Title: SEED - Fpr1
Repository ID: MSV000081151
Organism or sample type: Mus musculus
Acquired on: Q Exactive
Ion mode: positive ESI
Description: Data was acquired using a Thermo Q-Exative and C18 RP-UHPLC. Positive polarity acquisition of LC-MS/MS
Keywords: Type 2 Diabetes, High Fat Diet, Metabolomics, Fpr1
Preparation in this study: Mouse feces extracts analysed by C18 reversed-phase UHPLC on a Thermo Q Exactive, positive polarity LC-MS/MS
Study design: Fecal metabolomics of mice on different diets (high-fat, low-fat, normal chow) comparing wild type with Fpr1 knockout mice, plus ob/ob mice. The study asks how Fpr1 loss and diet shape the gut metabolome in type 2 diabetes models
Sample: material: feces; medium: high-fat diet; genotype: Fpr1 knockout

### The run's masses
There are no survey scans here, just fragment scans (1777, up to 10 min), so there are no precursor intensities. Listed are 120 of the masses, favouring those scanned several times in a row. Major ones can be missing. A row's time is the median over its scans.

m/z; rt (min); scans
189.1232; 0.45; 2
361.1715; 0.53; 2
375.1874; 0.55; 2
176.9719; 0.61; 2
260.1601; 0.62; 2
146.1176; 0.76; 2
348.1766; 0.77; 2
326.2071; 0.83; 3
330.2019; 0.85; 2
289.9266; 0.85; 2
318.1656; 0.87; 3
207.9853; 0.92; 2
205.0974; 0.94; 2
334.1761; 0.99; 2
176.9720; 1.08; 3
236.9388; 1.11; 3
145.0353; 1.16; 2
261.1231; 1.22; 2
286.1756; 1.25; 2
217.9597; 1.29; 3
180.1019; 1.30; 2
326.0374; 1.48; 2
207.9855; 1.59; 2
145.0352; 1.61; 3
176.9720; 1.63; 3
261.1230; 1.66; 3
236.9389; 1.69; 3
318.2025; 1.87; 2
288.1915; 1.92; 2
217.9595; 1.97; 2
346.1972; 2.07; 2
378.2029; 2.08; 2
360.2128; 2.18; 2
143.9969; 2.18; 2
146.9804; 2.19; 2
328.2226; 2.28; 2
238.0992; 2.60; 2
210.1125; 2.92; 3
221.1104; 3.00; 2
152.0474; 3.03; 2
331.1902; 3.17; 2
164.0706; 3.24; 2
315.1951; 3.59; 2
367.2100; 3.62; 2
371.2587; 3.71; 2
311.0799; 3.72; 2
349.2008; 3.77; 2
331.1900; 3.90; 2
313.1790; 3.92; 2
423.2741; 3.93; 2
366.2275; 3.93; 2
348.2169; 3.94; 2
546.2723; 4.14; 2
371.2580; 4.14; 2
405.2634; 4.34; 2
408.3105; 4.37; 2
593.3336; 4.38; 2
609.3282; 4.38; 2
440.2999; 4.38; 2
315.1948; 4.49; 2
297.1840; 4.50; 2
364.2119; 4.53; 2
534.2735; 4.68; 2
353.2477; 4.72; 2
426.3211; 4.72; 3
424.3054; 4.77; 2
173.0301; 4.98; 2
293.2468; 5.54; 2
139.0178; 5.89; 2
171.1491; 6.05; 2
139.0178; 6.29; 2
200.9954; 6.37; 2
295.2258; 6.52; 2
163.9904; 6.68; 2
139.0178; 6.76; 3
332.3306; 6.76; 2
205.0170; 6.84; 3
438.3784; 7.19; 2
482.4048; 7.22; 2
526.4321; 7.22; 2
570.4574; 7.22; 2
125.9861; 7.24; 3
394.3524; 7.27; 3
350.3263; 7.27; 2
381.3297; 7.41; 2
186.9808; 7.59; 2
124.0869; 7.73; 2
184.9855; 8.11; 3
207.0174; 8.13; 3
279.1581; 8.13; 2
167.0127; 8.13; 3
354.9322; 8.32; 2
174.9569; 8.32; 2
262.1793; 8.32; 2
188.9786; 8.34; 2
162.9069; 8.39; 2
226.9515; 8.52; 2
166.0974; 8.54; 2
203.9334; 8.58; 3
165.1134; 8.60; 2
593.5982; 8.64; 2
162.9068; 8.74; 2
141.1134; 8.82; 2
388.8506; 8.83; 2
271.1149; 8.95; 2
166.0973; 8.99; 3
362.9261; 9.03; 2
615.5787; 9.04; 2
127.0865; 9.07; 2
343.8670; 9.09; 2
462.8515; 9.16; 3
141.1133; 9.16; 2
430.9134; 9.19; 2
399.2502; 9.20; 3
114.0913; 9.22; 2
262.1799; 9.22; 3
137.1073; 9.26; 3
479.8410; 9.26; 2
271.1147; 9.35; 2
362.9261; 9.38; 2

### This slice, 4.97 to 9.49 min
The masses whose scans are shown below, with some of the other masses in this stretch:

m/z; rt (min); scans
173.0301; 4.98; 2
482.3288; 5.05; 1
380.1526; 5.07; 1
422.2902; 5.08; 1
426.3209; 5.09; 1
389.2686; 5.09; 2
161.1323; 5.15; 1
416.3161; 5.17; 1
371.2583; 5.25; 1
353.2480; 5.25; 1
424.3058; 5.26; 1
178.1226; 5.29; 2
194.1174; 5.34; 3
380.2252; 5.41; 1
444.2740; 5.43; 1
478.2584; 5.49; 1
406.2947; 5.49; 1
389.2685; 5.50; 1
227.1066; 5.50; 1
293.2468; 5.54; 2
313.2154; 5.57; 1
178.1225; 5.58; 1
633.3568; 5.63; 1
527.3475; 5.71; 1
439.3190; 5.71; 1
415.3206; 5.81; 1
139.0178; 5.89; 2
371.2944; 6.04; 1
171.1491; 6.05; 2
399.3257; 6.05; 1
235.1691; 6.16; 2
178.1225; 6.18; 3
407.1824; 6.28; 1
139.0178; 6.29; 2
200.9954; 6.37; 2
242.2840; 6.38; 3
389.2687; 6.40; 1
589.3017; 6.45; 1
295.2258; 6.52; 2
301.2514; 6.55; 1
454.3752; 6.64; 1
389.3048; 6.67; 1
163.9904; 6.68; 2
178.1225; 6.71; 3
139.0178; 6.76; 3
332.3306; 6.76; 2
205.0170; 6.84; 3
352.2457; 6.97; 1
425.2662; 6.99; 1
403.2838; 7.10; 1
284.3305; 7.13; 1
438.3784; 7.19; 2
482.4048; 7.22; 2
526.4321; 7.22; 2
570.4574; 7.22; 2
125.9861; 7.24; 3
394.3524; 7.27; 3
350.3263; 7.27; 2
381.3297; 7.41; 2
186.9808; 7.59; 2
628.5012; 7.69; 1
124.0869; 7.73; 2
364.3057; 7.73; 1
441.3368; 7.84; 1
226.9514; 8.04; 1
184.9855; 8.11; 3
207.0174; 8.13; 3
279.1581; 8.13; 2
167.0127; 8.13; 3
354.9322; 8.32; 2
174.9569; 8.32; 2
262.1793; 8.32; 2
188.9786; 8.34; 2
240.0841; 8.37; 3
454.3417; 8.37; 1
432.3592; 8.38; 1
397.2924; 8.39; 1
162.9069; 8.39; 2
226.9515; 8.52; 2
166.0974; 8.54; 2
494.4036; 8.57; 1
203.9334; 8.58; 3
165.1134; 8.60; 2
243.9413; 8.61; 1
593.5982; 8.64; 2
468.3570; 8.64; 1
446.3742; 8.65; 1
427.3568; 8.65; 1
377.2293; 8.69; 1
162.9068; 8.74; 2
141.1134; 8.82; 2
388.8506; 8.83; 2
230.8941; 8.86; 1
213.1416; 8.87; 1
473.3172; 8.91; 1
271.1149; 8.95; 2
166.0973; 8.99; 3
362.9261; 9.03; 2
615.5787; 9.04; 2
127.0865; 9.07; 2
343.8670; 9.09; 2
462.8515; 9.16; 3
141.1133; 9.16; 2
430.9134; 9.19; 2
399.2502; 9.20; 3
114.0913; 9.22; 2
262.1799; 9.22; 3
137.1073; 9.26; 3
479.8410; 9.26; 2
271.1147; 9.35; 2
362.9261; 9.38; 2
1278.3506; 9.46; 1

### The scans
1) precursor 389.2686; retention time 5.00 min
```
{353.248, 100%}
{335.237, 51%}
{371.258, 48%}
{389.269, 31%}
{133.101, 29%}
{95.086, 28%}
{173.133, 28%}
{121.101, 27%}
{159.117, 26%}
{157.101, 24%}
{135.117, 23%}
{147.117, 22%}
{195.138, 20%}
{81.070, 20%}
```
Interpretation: Ion formula C24H37O4+; adduct and structure open.
Peak assignments: 81.070 C6H9+; 95.086 C7H11+; 121.101 C9H13+; 133.101 C10H13+; 135.117 C10H15+; 147.117 C11H15+; 157.101 C12H13+; 159.117 C12H15+; 173.133 C13H17+; 195.138 C12H19O2+; 335.237 C24H31O+ (loss of 3 H2O); 353.248 C24H33O2+ (loss of 2 H2O); 371.258 C24H35O3+ (loss of H2O); 389.269 C24H37O4+ (precursor)

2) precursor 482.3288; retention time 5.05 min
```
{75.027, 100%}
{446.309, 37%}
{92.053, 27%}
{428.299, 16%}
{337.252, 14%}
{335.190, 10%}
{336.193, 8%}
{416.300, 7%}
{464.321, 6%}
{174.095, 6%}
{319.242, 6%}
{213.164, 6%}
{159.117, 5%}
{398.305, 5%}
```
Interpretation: Ion C27H48NO4S+, likely [M+H]+ of C27H47NO4S; structure open.
Peak assignments: 75.027 C3H7S+; 92.053 C3H10NS+; 159.117 C12H15+; 174.095 C8H16NOS+; 213.164 C16H21+; 319.242 C24H31+; 337.252 C24H33O+; 398.305 C26H40NO2+; 416.300 C26H42NOS+; 428.299 C27H42NOS+ (loss of 3 H2O); 446.309 C27H44NO2S+ (loss of 2 H2O)
Structure candidates for C27H47NO4S [M+H]+, most likely first: CSCCNC(=O)CCC(C)C1CCC2C3C(O)C(O)C4CC(O)CCC4(C)C3CCC12C, p=0.45; CSCCNC(=O)CCC(C)C1CCC2C3C(O)CC4CC(O)CCC4(C)C3CC(O)C12C, p=0.21; not listed, p=0.34

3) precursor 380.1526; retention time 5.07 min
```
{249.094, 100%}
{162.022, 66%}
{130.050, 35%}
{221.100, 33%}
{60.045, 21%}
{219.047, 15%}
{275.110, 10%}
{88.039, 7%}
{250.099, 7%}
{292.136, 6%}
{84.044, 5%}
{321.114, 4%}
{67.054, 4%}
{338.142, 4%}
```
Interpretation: Ion formula C19H26NO5S+; adduct and structure open. Class: Carboxylic acids and derivatives.
Peak assignments: 60.045 C2H6NO+; 67.054 C5H7+; 84.044 C4H6NO+; 88.039 C3H6NO2+; 130.050 C5H8NO3+; 162.022 C5H8NO3S+; 219.047 C12H11O2S+; 221.100 C13H17OS+; 249.094 C14H17O2S+; 275.110 C16H19O2S+; 292.136 C16H22NO2S+ (loss of C3H4O3); 321.114 C17H21O4S+ (loss of C2H5NO); 338.142 C17H24NO4S+ (loss of C2H2O)

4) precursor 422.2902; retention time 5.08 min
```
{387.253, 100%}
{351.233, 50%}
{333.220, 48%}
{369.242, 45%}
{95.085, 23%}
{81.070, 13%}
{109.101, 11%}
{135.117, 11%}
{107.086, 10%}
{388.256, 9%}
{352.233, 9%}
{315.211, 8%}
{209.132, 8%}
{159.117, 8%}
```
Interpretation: Ion C24H40NO5+, likely [M+NH4]+ of C24H36O5; structure open.
Peak assignments: 81.070 C6H9+; 95.085 C7H11+; 107.086 C8H11+; 109.101 C8H13+; 135.117 C10H15+; 159.117 C12H15+; 209.132 C16H17+; 351.233 C24H31O2+; 369.242 C24H33O3+ (loss of 2 H2O + NH3); 387.253 C24H35O4+ (loss of H2O + NH3)
Structure candidates for C24H36O5 [M+NH4]+, most likely first: 3a-7,12-diketo-cholanic-acid, CC(CCC(=O)O)C1CCC2C3C(=O)CC4CC(O)CCC4(C)C3CC(=O)C12C, p=0.19; 3alpha,12alpha-Dihydroxy-6-oxo-5beta-chol-7-en-24-oic Acid, CC(CCC(=O)O)C1CCC2C3=CC(=O)C4CC(O)CCC4(C)C3CC(O)C21C, p=0.07; 6,7-diketolithocholic acid, CC(CCC(=O)O)C1CCC2C3C(=O)C(=O)C4CC(O)CCC4(C)C3CCC12C, p=0.04; 2beta,3beta-Dihydroxy-6-oxo-5alpha-chol-7-en-24-oic acid, CC(CCC(=O)O)C1CCC2C3=CC(=O)C4CC(O)C(O)CC4(C)C3CCC21C, p=0.03; not listed, p=0.67

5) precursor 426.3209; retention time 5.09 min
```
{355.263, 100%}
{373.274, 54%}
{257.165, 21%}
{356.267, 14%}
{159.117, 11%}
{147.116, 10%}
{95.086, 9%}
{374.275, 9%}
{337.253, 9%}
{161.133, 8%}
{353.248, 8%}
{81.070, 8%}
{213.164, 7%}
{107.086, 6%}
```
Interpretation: Formula C24H40O5, ion [M+NH4]+. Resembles cholic acid (C12(C)C(O)CC3C(C(O)CC4CC(O)CCC43C)C1CCC2C(C)CCC(=O)O) but not peak for peak; possibly an isomer.
Peak assignments: 81.070 C6H9+; 95.086 C7H11+; 107.086 C8H11+; 147.116 C11H15+; 159.117 C12H15+; 161.133 C12H17+; 213.164 C16H21+; 337.253 C24H33O+; 355.263 C24H35O2+; 373.274 C24H37O3+ (loss of 2 H2O + NH3)

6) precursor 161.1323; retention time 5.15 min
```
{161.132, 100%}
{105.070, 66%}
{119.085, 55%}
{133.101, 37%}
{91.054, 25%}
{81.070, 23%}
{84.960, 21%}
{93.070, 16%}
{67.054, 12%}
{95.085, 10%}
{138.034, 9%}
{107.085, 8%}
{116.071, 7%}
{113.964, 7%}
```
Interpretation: Ion formula C12H17+; adduct and structure open.
Peak assignments: 67.054 C5H7+ (loss of C7H10); 81.070 C6H9+ (loss of C6H8); 91.054 C7H7+ (loss of C5H10); 93.070 C7H9+ (loss of C5H8); 95.085 C7H11+ (loss of C5H6); 105.070 C8H9+ (loss of C4H8); 107.085 C8H11+ (loss of C4H6); 119.085 C9H11+ (loss of C3H6); 133.101 C10H13+ (loss of C2H4); 161.132 C12H17+ (precursor)

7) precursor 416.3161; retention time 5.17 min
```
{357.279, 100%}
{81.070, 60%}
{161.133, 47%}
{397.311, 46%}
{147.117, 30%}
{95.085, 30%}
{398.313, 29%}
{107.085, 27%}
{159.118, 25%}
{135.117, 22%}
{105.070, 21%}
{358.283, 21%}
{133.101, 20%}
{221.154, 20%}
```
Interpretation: Ion formula C26H42NO3+; adduct and structure open. This scan alone may not settle the call.
Peak assignments: 81.070 C6H9+; 95.085 C7H11+; 105.070 C8H9+; 107.085 C8H11+; 133.101 C10H13+; 135.117 C10H15+; 147.117 C11H15+; 159.118 C12H15+; 161.133 C12H17+; 221.154 C14H21O2+; 357.279 C24H37O2+ (loss of C2H5NO)

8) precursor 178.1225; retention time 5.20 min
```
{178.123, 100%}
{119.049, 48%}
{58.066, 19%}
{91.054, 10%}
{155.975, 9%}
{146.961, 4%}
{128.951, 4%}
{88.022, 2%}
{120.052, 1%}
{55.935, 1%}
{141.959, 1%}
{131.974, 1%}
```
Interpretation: Ion formula C11H16NO+; adduct and structure open.
Peak assignments: 58.066 C3H8N+; 91.054 C7H7+ (loss of C4H9NO); 119.049 C8H7O+ (loss of C3H9N); 178.123 C11H16NO+ (precursor)
Structure candidates for C11H16NO [M]+, most likely first: (3-formylphenyl)methyl-trimethylazanium, C[N+](C)(C)Cc1cccc(C=O)c1, p=0.34; (2-formylphenyl)methyl-trimethylazanium, C[N+](C)(C)Cc1ccccc1C=O, p=0.27; trimethyl(phenacyl)azanium, C[N+](C)(C)CC(=O)c1ccccc1, p=0.16; (4-formylphenyl)methyl-trimethylazanium, C[N+](C)(C)Cc1ccc(C=O)cc1, p=0.04; not listed, p=0.19

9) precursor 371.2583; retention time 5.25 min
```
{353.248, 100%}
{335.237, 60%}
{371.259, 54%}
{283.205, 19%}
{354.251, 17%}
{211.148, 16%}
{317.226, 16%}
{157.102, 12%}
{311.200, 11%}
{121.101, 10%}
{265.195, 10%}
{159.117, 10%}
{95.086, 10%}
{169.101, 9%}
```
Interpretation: Ion formula C24H35O3+; adduct and structure open.
Peak assignments: 95.086 C7H11+; 121.101 C9H13+; 157.102 C12H13+; 159.117 C12H15+; 169.101 C13H13+; 211.148 C16H19+; 265.195 C20H25+; 283.205 C20H27O+ (loss of C4H8O2); 311.200 C21H27O2+ (loss of C3H8O); 317.226 C24H29+ (loss of 3 H2O); 335.237 C24H31O+ (loss of 2 H2O); 353.248 C24H33O2+ (loss of H2O); 371.259 C24H35O3+ (precursor)

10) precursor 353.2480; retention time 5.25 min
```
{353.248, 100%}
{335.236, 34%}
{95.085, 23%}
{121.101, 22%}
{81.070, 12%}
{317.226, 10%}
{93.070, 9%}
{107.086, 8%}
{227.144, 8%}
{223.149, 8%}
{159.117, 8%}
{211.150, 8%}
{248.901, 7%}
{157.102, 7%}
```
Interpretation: Ion formula C24H33O2+; adduct and structure open. Class: Steroids and steroid derivatives. Possibly formed in the source.
Peak assignments: 81.070 C6H9+; 93.070 C7H9+; 95.085 C7H11+; 107.086 C8H11+; 121.101 C9H13+; 157.102 C12H13+; 159.117 C12H15+; 223.149 C17H19+; 227.144 C16H19O+; 317.226 C24H29+ (loss of 2 H2O); 335.236 C24H31O+ (loss of H2O); 353.248 C24H33O2+ (precursor)

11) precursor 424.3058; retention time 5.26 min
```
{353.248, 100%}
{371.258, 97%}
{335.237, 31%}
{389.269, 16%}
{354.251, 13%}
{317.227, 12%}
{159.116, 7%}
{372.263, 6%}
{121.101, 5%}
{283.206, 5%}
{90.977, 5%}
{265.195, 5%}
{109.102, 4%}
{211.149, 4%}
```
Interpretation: Likely 3-Dehydrocholic acid, CC(CCC(=O)O)C1CCC2C3C(O)CC4CC(=O)CCC4(C)C3CC(O)C12C or a close isomer (C24H38O5, [M+NH4]+). Class: Steroids and steroid derivatives.
Peak assignments: 109.102 C8H13+; 121.101 C9H13+; 159.116 C12H15+; 211.149 C16H19+; 335.237 C24H31O+; 353.248 C24H33O2+; 371.258 C24H35O3+ (loss of 2 H2O + NH3); 389.269 C24H37O4+ (loss of H2O + NH3)
Structure candidates for C24H38O5 [M+NH4]+, most likely first: 3-Dehydrocholic acid, CC(CCC(=O)O)C1CCC2C3C(O)CC4CC(=O)CCC4(C)C3CC(O)C12C, p=0.33; not listed, p=0.67

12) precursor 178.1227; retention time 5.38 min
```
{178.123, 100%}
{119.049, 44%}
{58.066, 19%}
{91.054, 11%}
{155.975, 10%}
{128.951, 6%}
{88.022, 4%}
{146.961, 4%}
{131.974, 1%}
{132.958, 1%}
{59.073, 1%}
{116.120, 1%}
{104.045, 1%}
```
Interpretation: Ion formula C11H16NO+; adduct and structure open.
Peak assignments: 58.066 C3H8N+; 91.054 C7H7+ (loss of C4H9NO); 119.049 C8H7O+ (loss of C3H9N); 178.123 C11H16NO+ (precursor)
Structure candidates for C11H16NO [M]+, most likely first: (2-formylphenyl)methyl-trimethylazanium, C[N+](C)(C)Cc1ccccc1C=O, p=0.28; trimethyl(phenacyl)azanium, C[N+](C)(C)CC(=O)c1ccccc1, p=0.17; (3-formylphenyl)methyl-trimethylazanium, C[N+](C)(C)Cc1cccc(C=O)c1, p=0.11; (4-formylphenyl)methyl-trimethylazanium, C[N+](C)(C)Cc1ccc(C=O)cc1, p=0.07; not listed, p=0.37

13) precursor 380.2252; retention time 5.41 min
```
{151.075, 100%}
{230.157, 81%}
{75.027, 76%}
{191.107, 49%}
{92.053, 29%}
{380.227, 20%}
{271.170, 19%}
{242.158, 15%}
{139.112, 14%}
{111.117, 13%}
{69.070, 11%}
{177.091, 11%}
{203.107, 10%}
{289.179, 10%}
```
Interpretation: Ion C21H34NO3S+, likely [M+H]+ of C21H33NO3S; structure open. Class: Benzopyrans.
Peak assignments: 69.070 C5H9+; 75.027 C3H7S+; 92.053 C3H10NS+; 111.117 C8H15+; 139.112 C9H15O+; 151.075 C9H11O2+; 177.091 C11H13O2+; 191.107 C12H15O2+; 203.107 C13H15O2+; 230.157 C12H24NOS+; 242.158 C13H24NOS+; 271.170 C18H23O2+; 289.179 C18H25O3+ (loss of C3H9NS); 380.227 C21H34NO3S+ (precursor)
Structure candidates for C21H33NO3S [M+H]+, most likely first: CSCCNC(=O)C(C)CCCC1(C)CCc2cc(O)c(C)c(C)c2O1 (in silico), p=0.21; not listed, p=0.79

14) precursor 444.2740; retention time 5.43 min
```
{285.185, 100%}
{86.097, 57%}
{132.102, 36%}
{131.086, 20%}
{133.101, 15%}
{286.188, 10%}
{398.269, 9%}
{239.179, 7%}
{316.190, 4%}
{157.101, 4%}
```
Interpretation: Ion C26H38NO5+, likely [M+H]+ of C26H37NO5; structure open.
Peak assignments: 86.097 C5H12N+; 131.086 C10H11+; 132.102 C6H14NO2+; 133.101 C10H13+; 239.179 C18H23+; 285.185 C19H25O2+; 316.190 C19H26NO3+; 398.269 C25H36NO3+ (loss of CH2O2)
Structure candidates for C26H37NO5 [M+H]+, most likely first: CCC(C)C(NC(=O)C(C)c1ccc2c(c1)CCC1C(C)(C(=O)O)CCCC21C)C(=O)O (in silico), p=0.10; not listed, p=0.90

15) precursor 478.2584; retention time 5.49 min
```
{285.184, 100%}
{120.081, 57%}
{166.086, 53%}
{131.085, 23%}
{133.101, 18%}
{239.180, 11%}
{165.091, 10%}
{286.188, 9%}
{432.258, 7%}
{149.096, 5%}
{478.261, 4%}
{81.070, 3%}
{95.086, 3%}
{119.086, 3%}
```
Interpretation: Ion C29H36NO5+, likely [M+H]+ of C29H35NO5; structure open.
Peak assignments: 120.081 C8H10N+; 131.085 C10H11+; 133.101 C10H13+; 149.096 C10H13O+; 165.091 C10H13O2+; 166.086 C9H12NO2+; 239.180 C18H23+; 285.184 C19H25O2+; 478.261 C29H36NO5+ (precursor)

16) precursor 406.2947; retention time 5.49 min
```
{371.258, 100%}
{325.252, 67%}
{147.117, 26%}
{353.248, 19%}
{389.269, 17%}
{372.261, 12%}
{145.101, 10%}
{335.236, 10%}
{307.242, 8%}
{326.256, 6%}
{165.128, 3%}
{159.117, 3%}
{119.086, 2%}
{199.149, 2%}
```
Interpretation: Ion formula C24H40NO4+; adduct and structure open.
Peak assignments: 145.101 C11H13+; 147.117 C11H15+; 307.242 C23H31+; 325.252 C23H33O+; 335.236 C24H31O+; 353.248 C24H33O2+ (loss of 2 H2O + NH3); 371.258 C24H35O3+ (loss of H2O + NH3); 389.269 C24H37O4+ (loss of NH3)

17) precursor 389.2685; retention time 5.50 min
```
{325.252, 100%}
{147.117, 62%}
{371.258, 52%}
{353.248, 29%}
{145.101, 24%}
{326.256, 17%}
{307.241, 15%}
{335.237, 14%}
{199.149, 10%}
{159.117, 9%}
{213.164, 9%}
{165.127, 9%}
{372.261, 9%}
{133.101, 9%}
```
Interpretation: Ion formula C24H37O4+; adduct and structure open. Class: Steroids and steroid derivatives.
Peak assignments: 133.101 C10H13+; 145.101 C11H13+; 147.117 C11H15+; 159.117 C12H15+; 165.127 C11H17O+; 199.149 C15H19+; 213.164 C16H21+; 307.241 C23H31+; 325.252 C23H33O+ (loss of CH2O2 + H2O); 335.237 C24H31O+ (loss of 3 H2O); 353.248 C24H33O2+ (loss of 2 H2O); 371.258 C24H35O3+ (loss of H2O)

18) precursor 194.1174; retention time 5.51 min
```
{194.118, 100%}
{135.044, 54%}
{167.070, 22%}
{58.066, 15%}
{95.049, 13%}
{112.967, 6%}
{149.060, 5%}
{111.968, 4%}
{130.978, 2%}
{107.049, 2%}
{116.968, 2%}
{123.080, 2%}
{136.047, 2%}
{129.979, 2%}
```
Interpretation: Ion formula C11H16NO2+; adduct and structure open.
Peak assignments: 58.066 C3H8N+; 95.049 C6H7O+ (loss of C5H9NO); 107.049 C7H7O+ (loss of C4H9NO); 135.044 C8H7O2+ (loss of C3H9N); 149.060 C9H9O2+ (loss of C2H7N); 194.118 C11H16NO2+ (precursor)

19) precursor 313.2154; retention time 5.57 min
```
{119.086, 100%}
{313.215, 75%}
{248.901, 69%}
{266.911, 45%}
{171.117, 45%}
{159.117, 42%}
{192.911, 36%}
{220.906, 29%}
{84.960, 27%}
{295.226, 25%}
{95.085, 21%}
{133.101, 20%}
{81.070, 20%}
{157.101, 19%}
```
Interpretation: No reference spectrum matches. Formula: undetermined. Small ions: 171.117 C13H15+, 159.117 C12H15+, 157.101 C12H13+, 133.101 C10H13+, 119.086 C9H11+, 95.085 C7H11+, 81.070 C6H9+.

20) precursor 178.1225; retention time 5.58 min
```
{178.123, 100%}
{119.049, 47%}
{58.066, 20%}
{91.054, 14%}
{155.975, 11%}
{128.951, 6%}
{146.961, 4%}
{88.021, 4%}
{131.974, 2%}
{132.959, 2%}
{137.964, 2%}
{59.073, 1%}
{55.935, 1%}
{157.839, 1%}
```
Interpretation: Ion formula C11H16NO+; adduct and structure open.
Peak assignments: 58.066 C3H8N+; 91.054 C7H7+ (loss of C4H9NO); 119.049 C8H7O+ (loss of C3H9N); 178.123 C11H16NO+ (precursor)
Structure candidates for C11H16NO [M]+, most likely first: (2-formylphenyl)methyl-trimethylazanium, C[N+](C)(C)Cc1ccccc1C=O, p=0.28; trimethyl(phenacyl)azanium, C[N+](C)(C)CC(=O)c1ccccc1, p=0.17; (3-formylphenyl)methyl-trimethylazanium, C[N+](C)(C)Cc1cccc(C=O)c1, p=0.11; (4-formylphenyl)methyl-trimethylazanium, C[N+](C)(C)Cc1ccc(C=O)cc1, p=0.07; not listed, p=0.37

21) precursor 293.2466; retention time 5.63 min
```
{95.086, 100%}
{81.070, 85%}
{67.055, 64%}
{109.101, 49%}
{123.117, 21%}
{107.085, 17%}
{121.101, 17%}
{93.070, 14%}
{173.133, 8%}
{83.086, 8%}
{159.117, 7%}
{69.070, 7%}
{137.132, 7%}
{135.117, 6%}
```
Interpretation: Ion formula C19H33O2+; adduct and structure open.
Peak assignments: 67.055 C5H7+; 69.070 C5H9+; 81.070 C6H9+; 83.086 C6H11+; 93.070 C7H9+; 95.086 C7H11+; 107.085 C8H11+; 109.101 C8H13+; 121.101 C9H13+; 123.117 C9H15+; 135.117 C10H15+; 137.132 C10H17+; 159.117 C12H15+

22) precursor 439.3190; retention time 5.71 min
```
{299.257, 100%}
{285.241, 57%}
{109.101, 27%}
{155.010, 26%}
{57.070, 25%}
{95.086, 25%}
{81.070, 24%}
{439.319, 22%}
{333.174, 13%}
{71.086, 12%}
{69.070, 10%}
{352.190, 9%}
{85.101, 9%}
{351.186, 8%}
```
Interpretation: Best ion formula, uncertain: C29H43O3+. This scan alone may not settle the call.
Peak assignments: 57.070 C4H9+; 69.070 C5H9+; 71.086 C5H11+; 81.070 C6H9+; 85.101 C6H13+; 95.086 C7H11+; 109.101 C8H13+; 299.257 C18H35O3+; 439.319 C29H43O3+ (precursor)

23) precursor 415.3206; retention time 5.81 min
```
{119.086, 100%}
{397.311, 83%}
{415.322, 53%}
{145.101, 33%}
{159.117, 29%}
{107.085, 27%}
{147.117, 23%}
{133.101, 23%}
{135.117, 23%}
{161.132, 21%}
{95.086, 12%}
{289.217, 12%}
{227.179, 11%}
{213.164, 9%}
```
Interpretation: Ion formula C27H43O3+; adduct and structure open. This scan alone may not settle the call.
Peak assignments: 95.086 C7H11+; 107.085 C8H11+; 119.086 C9H11+; 133.101 C10H13+; 135.117 C10H15+; 145.101 C11H13+; 147.117 C11H15+; 159.117 C12H15+; 161.132 C12H17+; 213.164 C16H21+; 227.179 C17H23+; 289.217 C19H29O2+; 397.311 C27H41O2+ (loss of H2O); 415.322 C27H43O3+ (precursor)

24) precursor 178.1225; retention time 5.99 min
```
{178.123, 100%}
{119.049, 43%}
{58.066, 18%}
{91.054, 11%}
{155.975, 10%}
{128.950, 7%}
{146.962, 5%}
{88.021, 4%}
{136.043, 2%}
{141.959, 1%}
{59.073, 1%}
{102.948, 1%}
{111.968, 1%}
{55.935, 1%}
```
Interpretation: Ion formula C11H16NO+; adduct and structure open.
Peak assignments: 58.066 C3H8N+; 91.054 C7H7+ (loss of C4H9NO); 119.049 C8H7O+ (loss of C3H9N); 178.123 C11H16NO+ (precursor)
Structure candidates for C11H16NO [M]+, most likely first: trimethyl(phenacyl)azanium, C[N+](C)(C)CC(=O)c1ccccc1, p=0.23; (3-formylphenyl)methyl-trimethylazanium, C[N+](C)(C)Cc1cccc(C=O)c1, p=0.18; (2-formylphenyl)methyl-trimethylazanium, C[N+](C)(C)Cc1ccccc1C=O, p=0.17; (4-formylphenyl)methyl-trimethylazanium, C[N+](C)(C)Cc1ccc(C=O)cc1, p=0.04; not listed, p=0.38

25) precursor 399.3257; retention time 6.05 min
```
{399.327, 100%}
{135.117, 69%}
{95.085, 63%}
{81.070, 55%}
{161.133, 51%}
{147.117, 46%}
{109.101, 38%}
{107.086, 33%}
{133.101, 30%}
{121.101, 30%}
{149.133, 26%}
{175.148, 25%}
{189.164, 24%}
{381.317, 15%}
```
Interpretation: Ion C27H43O2+, likely [M+H-2H2O]+ of C27H46O4; structure open.
Peak assignments: 81.070 C6H9+; 95.085 C7H11+; 107.086 C8H11+; 109.101 C8H13+; 121.101 C9H13+; 133.101 C10H13+; 135.117 C10H15+; 147.117 C11H15+; 149.133 C11H17+; 161.133 C12H17+; 175.148 C13H19+; 189.164 C14H21+; 381.317 C27H41O+ (loss of H2O); 399.327 C27H43O2+ (precursor)
Structure candidates, most likely first: 3beta,7beta-Dihydroxy-5beta-cholestan-26-oic acid, CC(CCCC(C)C1CCC2C3C(O)CC4CC(O)CCC4(C)C3CCC12C)C(=O)O as [M+H-2H2O]+, p=0.20; 3-hydroxy-5-cholestenoic acid, CC(CCCC(C)C1CCC2C3CC=C4CC(O)CCC4(C)C3CCC12C)C(=O)O as [M+H-H2O]+, p=0.20; not listed, p=0.60

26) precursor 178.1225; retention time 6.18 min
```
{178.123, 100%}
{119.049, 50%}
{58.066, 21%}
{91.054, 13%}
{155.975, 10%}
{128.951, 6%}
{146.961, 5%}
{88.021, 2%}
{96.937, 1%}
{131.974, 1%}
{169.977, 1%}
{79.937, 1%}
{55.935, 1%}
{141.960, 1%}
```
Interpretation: Ion formula C11H16NO+; adduct and structure open.
Peak assignments: 58.066 C3H8N+; 91.054 C7H7+ (loss of C4H9NO); 119.049 C8H7O+ (loss of C3H9N); 178.123 C11H16NO+ (precursor)
Structure candidates for C11H16NO [M]+, most likely first: (2-formylphenyl)methyl-trimethylazanium, C[N+](C)(C)Cc1ccccc1C=O, p=0.28; trimethyl(phenacyl)azanium, C[N+](C)(C)CC(=O)c1ccccc1, p=0.17; (3-formylphenyl)methyl-trimethylazanium, C[N+](C)(C)Cc1cccc(C=O)c1, p=0.11; (4-formylphenyl)methyl-trimethylazanium, C[N+](C)(C)Cc1ccc(C=O)cc1, p=0.07; not listed, p=0.37

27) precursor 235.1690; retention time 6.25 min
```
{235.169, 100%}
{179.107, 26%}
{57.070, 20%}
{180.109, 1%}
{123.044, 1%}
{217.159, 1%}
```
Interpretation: Ion formula C15H23O2+; adduct and structure open.
Peak assignments: 57.070 C4H9+; 123.044 C7H7O2+; 179.107 C11H15O2+ (loss of C4H8); 235.169 C15H23O2+ (precursor)

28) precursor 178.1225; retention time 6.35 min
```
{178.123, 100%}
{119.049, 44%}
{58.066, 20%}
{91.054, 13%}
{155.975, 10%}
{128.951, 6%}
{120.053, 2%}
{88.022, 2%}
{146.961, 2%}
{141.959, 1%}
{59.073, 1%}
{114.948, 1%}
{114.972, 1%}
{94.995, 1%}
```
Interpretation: Ion formula C11H16NO+; adduct and structure open.
Peak assignments: 58.066 C3H8N+; 91.054 C7H7+ (loss of C4H9NO); 119.049 C8H7O+ (loss of C3H9N); 178.123 C11H16NO+ (precursor)
Structure candidates for C11H16NO [M]+, most likely first: (3-formylphenyl)methyl-trimethylazanium, C[N+](C)(C)Cc1cccc(C=O)c1, p=0.34; (2-formylphenyl)methyl-trimethylazanium, C[N+](C)(C)Cc1ccccc1C=O, p=0.27; trimethyl(phenacyl)azanium, C[N+](C)(C)CC(=O)c1ccccc1, p=0.16; (4-formylphenyl)methyl-trimethylazanium, C[N+](C)(C)Cc1ccc(C=O)cc1, p=0.04; not listed, p=0.19

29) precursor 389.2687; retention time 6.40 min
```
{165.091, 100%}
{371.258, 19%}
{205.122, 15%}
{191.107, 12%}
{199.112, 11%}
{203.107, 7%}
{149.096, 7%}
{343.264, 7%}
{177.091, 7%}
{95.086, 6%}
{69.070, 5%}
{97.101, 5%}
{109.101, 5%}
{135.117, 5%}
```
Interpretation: Ion formula C24H37O4+; adduct and structure open.
Peak assignments: 69.070 C5H9+; 95.086 C7H11+; 97.101 C7H13+; 109.101 C8H13+; 135.117 C10H15+; 149.096 C10H13O+; 165.091 C10H13O2+; 177.091 C11H13O2+; 191.107 C12H15O2+; 199.112 C14H15O+; 203.107 C13H15O2+; 205.122 C13H17O2+; 343.264 C23H35O2+ (loss of CH2O2); 371.258 C24H35O3+ (loss of H2O)

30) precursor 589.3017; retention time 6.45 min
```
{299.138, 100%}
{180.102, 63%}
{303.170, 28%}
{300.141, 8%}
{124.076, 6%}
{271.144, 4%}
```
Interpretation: Ion formula C33H41N4O6+; adduct and structure open. Class: Tetrapyrroles and derivatives.
Peak assignments: 124.076 C7H10NO+; 180.102 C10H14NO2+; 299.138 C17H19N2O3+; 303.170 C17H23N2O3+

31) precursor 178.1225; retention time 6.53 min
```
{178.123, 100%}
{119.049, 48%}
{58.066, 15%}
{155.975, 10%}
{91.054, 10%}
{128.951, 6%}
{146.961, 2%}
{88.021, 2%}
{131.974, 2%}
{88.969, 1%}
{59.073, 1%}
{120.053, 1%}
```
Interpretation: Ion formula C11H16NO+; adduct and structure open.
Peak assignments: 58.066 C3H8N+; 91.054 C7H7+ (loss of C4H9NO); 119.049 C8H7O+ (loss of C3H9N); 178.123 C11H16NO+ (precursor)
Structure candidates for C11H16NO [M]+, most likely first: (3-formylphenyl)methyl-trimethylazanium, C[N+](C)(C)Cc1cccc(C=O)c1, p=0.34; (2-formylphenyl)methyl-trimethylazanium, C[N+](C)(C)Cc1ccccc1C=O, p=0.27; trimethyl(phenacyl)azanium, C[N+](C)(C)CC(=O)c1ccccc1, p=0.16; (4-formylphenyl)methyl-trimethylazanium, C[N+](C)(C)Cc1ccc(C=O)cc1, p=0.04; not listed, p=0.19

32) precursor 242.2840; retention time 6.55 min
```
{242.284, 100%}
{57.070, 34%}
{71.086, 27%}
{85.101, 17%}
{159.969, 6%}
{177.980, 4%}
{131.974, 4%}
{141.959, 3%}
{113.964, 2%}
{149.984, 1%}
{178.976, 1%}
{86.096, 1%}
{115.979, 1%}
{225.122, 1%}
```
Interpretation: Ion formula C16H36N+; adduct and structure open. Class: Organonitrogen compounds.
Peak assignments: 57.070 C4H9+; 71.086 C5H11+; 85.101 C6H13+; 242.284 C16H36N+ (precursor)

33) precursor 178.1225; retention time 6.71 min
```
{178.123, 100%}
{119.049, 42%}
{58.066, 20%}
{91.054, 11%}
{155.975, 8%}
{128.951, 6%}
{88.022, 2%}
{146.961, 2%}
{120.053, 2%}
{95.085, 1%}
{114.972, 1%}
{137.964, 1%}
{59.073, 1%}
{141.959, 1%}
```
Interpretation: Ion formula C11H16NO+; adduct and structure open.
Peak assignments: 58.066 C3H8N+; 91.054 C7H7+ (loss of C4H9NO); 119.049 C8H7O+ (loss of C3H9N); 178.123 C11H16NO+ (precursor)
Structure candidates for C11H16NO [M]+, most likely first: (3-formylphenyl)methyl-trimethylazanium, C[N+](C)(C)Cc1cccc(C=O)c1, p=0.34; (2-formylphenyl)methyl-trimethylazanium, C[N+](C)(C)Cc1ccccc1C=O, p=0.27; trimethyl(phenacyl)azanium, C[N+](C)(C)CC(=O)c1ccccc1, p=0.16; (4-formylphenyl)methyl-trimethylazanium, C[N+](C)(C)Cc1ccc(C=O)cc1, p=0.04; not listed, p=0.19

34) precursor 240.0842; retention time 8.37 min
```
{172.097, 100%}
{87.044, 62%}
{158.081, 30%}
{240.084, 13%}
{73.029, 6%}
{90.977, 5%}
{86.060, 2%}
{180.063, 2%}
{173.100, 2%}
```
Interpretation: Ion C9H15NNaO5+, likely [M+Na]+ of C9H15NO5; structure open. This ion alone may not settle the call.
Peak assignments: 73.029 C3H5O2+; 87.044 C4H7O2+; 158.081 C7H12NO3+ (loss of C2H3NaO2); 172.097 C8H14NO3+ (loss of CHNaO2); 240.084 C9H15NNaO5+ (precursor)

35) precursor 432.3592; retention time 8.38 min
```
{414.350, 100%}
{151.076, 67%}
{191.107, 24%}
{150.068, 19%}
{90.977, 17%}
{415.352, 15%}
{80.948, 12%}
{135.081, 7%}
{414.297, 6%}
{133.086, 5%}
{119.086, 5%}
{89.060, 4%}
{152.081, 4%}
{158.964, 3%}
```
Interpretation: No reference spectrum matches. Tentative formulas, best first: C26H46N3O2+, score 0.72. The first would be C26H45N3O2 as [M+H]+. Under C26H46N3O2+: fragment formulas: 414.350 C26H44N3O+, 191.107 C12H15O2+, 151.076 C9H11O2+, 135.081 C9H11O+, 119.086 C9H11+. Precursor loses H2O to 414.350.

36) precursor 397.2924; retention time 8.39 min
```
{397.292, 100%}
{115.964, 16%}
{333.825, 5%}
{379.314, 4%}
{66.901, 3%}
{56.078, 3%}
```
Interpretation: Best ion formula, uncertain: C21H42NaO5+. This ion alone may not settle the call.

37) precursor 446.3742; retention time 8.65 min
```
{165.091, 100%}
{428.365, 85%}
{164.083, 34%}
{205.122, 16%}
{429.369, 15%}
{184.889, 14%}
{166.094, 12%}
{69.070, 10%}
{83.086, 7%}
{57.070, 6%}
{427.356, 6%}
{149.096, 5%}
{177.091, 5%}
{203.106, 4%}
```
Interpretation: Formula only (level 4): C27H47N3O2, [M+H]+.
Peak assignments: 57.070 C4H9+; 69.070 C5H9+; 83.086 C6H11+; 149.096 C10H13O+; 164.083 C10H12O2+•; 165.091 C10H13O2+; 177.091 C11H13O2+; 203.106 C13H15O2+; 205.122 C13H17O2+; 428.365 C27H46N3O+ (loss of H2O)

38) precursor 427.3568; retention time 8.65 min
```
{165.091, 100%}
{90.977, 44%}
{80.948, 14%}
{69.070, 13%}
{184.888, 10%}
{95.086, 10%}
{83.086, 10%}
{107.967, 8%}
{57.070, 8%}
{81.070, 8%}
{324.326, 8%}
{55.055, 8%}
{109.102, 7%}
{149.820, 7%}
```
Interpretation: Ion C29H47O2+, likely [M+H]+ of C29H46O2; structure open.
Peak assignments: 55.055 C4H7+; 57.070 C4H9+; 69.070 C5H9+; 81.070 C6H9+; 83.086 C6H11+; 95.086 C7H11+; 109.102 C8H13+; 165.091 C10H13O2+
Structure candidates for C29H46O2 [M+H]+, most likely first: CC(C)=CCCC(C)=CCCC(C)CCCC1(C)CCc2c(C)c(O)c(C)c(C)c2O1, p=0.19; CC(C)=CCCC(C)CCCC(C)=CCCC1(C)CCc2c(C)c(O)c(C)c(C)c2O1 (in silico), p=0.08; CC(=O)C1CC2C(CCC3(C)C(C(C)CCCC(C)C)CCC23)C2(C)CCC(=O)C=C12, p=0.04; not listed, p=0.69

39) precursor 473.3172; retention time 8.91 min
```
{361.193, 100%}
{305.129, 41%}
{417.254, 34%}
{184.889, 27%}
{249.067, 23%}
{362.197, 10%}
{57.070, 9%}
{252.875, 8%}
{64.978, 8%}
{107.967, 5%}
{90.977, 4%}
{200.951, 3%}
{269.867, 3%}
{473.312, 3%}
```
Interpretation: Ion C29H46O3P+, likely [M+H]+ of C29H45O3P; structure open.
Peak assignments: 57.070 C4H9+; 249.067 C13H14O3P+; 305.129 C17H22O3P+; 361.193 C21H30O3P+; 417.254 C25H38O3P+ (loss of C4H8)
Structure candidates for C29H45O3P [M+H]+, most likely first: CC(C)(C)c1ccc(OP(C)(=O)Oc2ccc(C(C)(C)C)cc2C(C)(C)C)c(C(C)(C)C)c1, p=0.25; bis(2,4-ditert-butylphenyl) methyl phosphite, COP(Oc1ccc(C(C)(C)C)cc1C(C)(C)C)Oc1ccc(C(C)(C)C)cc1C(C)(C)C, p=0.14; Cc1cc(C(C)(C)C)c(OP(O)Oc2ccc(C(C)(C)C)cc2C(C)(C)C)c(C(C)(C)C)c1, p=0.11; not listed, p=0.50

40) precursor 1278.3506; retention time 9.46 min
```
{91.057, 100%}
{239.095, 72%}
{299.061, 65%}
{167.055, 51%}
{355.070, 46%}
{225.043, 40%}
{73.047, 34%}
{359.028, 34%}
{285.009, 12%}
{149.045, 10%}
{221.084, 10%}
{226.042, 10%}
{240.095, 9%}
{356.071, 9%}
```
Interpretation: Reads as siloxane background ion.

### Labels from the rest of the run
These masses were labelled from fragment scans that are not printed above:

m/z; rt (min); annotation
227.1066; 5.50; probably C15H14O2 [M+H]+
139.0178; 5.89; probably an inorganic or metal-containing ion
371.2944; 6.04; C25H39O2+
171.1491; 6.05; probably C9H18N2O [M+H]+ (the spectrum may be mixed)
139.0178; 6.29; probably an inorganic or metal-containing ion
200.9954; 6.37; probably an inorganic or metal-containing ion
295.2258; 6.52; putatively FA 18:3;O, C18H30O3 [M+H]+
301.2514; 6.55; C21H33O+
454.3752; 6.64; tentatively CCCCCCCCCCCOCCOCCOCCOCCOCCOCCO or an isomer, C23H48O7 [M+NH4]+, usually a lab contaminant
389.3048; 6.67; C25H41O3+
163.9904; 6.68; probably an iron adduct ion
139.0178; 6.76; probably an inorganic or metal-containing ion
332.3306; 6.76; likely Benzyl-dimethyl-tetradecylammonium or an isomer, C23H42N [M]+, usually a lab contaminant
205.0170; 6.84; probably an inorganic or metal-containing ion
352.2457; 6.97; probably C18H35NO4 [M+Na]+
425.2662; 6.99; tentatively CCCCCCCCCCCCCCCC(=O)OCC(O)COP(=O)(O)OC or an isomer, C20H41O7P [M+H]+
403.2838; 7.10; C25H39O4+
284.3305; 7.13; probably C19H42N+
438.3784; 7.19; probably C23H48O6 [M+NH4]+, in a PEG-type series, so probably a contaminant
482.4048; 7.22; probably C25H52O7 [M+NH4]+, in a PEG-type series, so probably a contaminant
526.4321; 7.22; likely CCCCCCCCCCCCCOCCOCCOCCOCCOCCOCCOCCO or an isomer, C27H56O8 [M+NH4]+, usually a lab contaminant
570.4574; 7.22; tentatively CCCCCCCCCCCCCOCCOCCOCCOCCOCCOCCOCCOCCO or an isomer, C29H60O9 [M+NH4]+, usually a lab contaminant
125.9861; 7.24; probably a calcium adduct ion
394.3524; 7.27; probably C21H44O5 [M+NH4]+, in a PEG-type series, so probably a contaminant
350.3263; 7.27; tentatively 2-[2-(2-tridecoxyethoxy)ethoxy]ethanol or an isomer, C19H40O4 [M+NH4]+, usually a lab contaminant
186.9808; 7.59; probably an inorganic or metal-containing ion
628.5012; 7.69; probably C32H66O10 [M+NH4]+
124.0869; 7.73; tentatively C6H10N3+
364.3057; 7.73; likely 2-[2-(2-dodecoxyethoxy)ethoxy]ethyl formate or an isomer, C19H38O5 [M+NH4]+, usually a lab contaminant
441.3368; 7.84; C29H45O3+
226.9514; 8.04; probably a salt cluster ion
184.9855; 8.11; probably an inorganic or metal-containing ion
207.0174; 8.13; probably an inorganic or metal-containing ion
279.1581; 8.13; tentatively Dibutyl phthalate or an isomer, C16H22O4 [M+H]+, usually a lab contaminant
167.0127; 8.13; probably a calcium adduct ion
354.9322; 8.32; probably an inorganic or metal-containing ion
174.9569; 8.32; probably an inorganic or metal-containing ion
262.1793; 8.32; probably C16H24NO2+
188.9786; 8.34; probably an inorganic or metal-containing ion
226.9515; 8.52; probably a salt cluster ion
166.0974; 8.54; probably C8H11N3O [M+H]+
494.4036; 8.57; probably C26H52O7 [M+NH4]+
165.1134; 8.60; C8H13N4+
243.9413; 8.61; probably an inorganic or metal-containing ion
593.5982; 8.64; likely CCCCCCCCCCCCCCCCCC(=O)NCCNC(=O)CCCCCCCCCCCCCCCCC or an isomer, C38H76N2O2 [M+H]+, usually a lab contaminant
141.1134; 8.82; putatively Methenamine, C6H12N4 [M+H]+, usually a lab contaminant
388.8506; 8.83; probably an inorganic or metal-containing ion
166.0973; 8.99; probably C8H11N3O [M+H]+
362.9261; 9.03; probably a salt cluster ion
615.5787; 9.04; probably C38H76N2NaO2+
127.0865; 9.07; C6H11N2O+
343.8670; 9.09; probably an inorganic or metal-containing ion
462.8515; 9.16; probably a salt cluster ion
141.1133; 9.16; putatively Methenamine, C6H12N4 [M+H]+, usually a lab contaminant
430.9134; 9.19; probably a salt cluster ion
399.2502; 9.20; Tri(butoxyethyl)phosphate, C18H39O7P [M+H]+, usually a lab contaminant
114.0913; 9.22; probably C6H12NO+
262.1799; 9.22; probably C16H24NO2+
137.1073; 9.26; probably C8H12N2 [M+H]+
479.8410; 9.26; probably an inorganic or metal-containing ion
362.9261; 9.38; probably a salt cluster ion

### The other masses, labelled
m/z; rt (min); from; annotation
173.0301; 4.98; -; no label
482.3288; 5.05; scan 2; probably C27H47NO4S [M+H]+
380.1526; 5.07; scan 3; C19H26NO5S+
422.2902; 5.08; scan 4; probably C24H36O5 [M+NH4]+
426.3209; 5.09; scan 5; tentatively cholic acid or an isomer, C24H40O5 [M+NH4]+
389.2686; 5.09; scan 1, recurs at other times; C24H37O4+ (perhaps background, or a peak's tail)
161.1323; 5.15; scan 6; C12H17+
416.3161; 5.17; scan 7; probably C26H42NO3+
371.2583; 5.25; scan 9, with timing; probably [M+H-2H2O]+ of the molecule that gives 424.3058 (likely 3-Dehydrocholic acid or an isomer)
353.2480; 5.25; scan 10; C24H33O2+
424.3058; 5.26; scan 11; likely 3-Dehydrocholic acid or an isomer, C24H38O5 [M+NH4]+
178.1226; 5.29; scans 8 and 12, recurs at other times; C11H16NO+ (perhaps background, or a peak's tail)
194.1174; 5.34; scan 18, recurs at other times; C11H16NO2+ (perhaps background, or a peak's tail)
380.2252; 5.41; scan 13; probably C21H33NO3S [M+H]+
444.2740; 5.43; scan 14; probably C26H37NO5 [M+H]+
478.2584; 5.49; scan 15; probably C29H35NO5 [M+H]+
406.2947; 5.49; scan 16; C24H40NO4+
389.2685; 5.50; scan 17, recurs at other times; C24H37O4+ (perhaps background, or a peak's tail)
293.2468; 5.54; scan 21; C19H33O2+
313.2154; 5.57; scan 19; no label
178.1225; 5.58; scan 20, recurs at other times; C11H16NO+ (perhaps background, or a peak's tail)
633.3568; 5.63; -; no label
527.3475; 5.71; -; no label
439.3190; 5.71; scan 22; tentatively C29H43O3+
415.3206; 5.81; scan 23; probably C27H43O3+
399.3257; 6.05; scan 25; probably C27H46O4 [M+H-2H2O]+
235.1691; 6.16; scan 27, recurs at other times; C15H23O2+ (perhaps background, or a peak's tail)
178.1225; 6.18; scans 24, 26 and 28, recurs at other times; C11H16NO+ (perhaps background, or a peak's tail)
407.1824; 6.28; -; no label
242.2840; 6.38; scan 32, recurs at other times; C16H36N+ (perhaps background, or a peak's tail)
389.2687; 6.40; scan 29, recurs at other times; C24H37O4+ (perhaps background, or a peak's tail)
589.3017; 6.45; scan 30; C33H41N4O6+
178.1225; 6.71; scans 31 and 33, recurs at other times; C11H16NO+ (perhaps background, or a peak's tail)
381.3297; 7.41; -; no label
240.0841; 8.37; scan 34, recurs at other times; probably C9H15NO5 [M+Na]+ (perhaps background, or a peak's tail)
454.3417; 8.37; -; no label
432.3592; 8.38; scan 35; no label
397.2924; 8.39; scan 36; tentatively C21H42NaO5+
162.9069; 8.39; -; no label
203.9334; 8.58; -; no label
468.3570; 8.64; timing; probably [M+Na]+ of the molecule that gives 446.3742 (C27H47N3O2)
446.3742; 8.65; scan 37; probably C27H47N3O2 [M+H]+
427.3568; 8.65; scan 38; probably C29H46O2 [M+H]+
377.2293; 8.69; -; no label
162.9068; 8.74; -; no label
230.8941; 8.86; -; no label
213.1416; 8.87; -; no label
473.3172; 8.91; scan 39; probably C29H45O3P [M+H]+
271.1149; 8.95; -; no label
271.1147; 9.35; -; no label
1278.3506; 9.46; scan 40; probably a siloxane background ion

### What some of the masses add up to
- At 5.26 min, 2 masses probably come from one molecule, likely 3-Dehydrocholic acid or an isomer (C24H38O5): 424.3058 [M+NH4]+ and 371.2583 [M+H-2H2O]+.
- At 8.65 min, 2 masses probably come from one molecule, C27H47N3O2: 446.3742 [M+H]+ and 468.3570 [M+Na]+.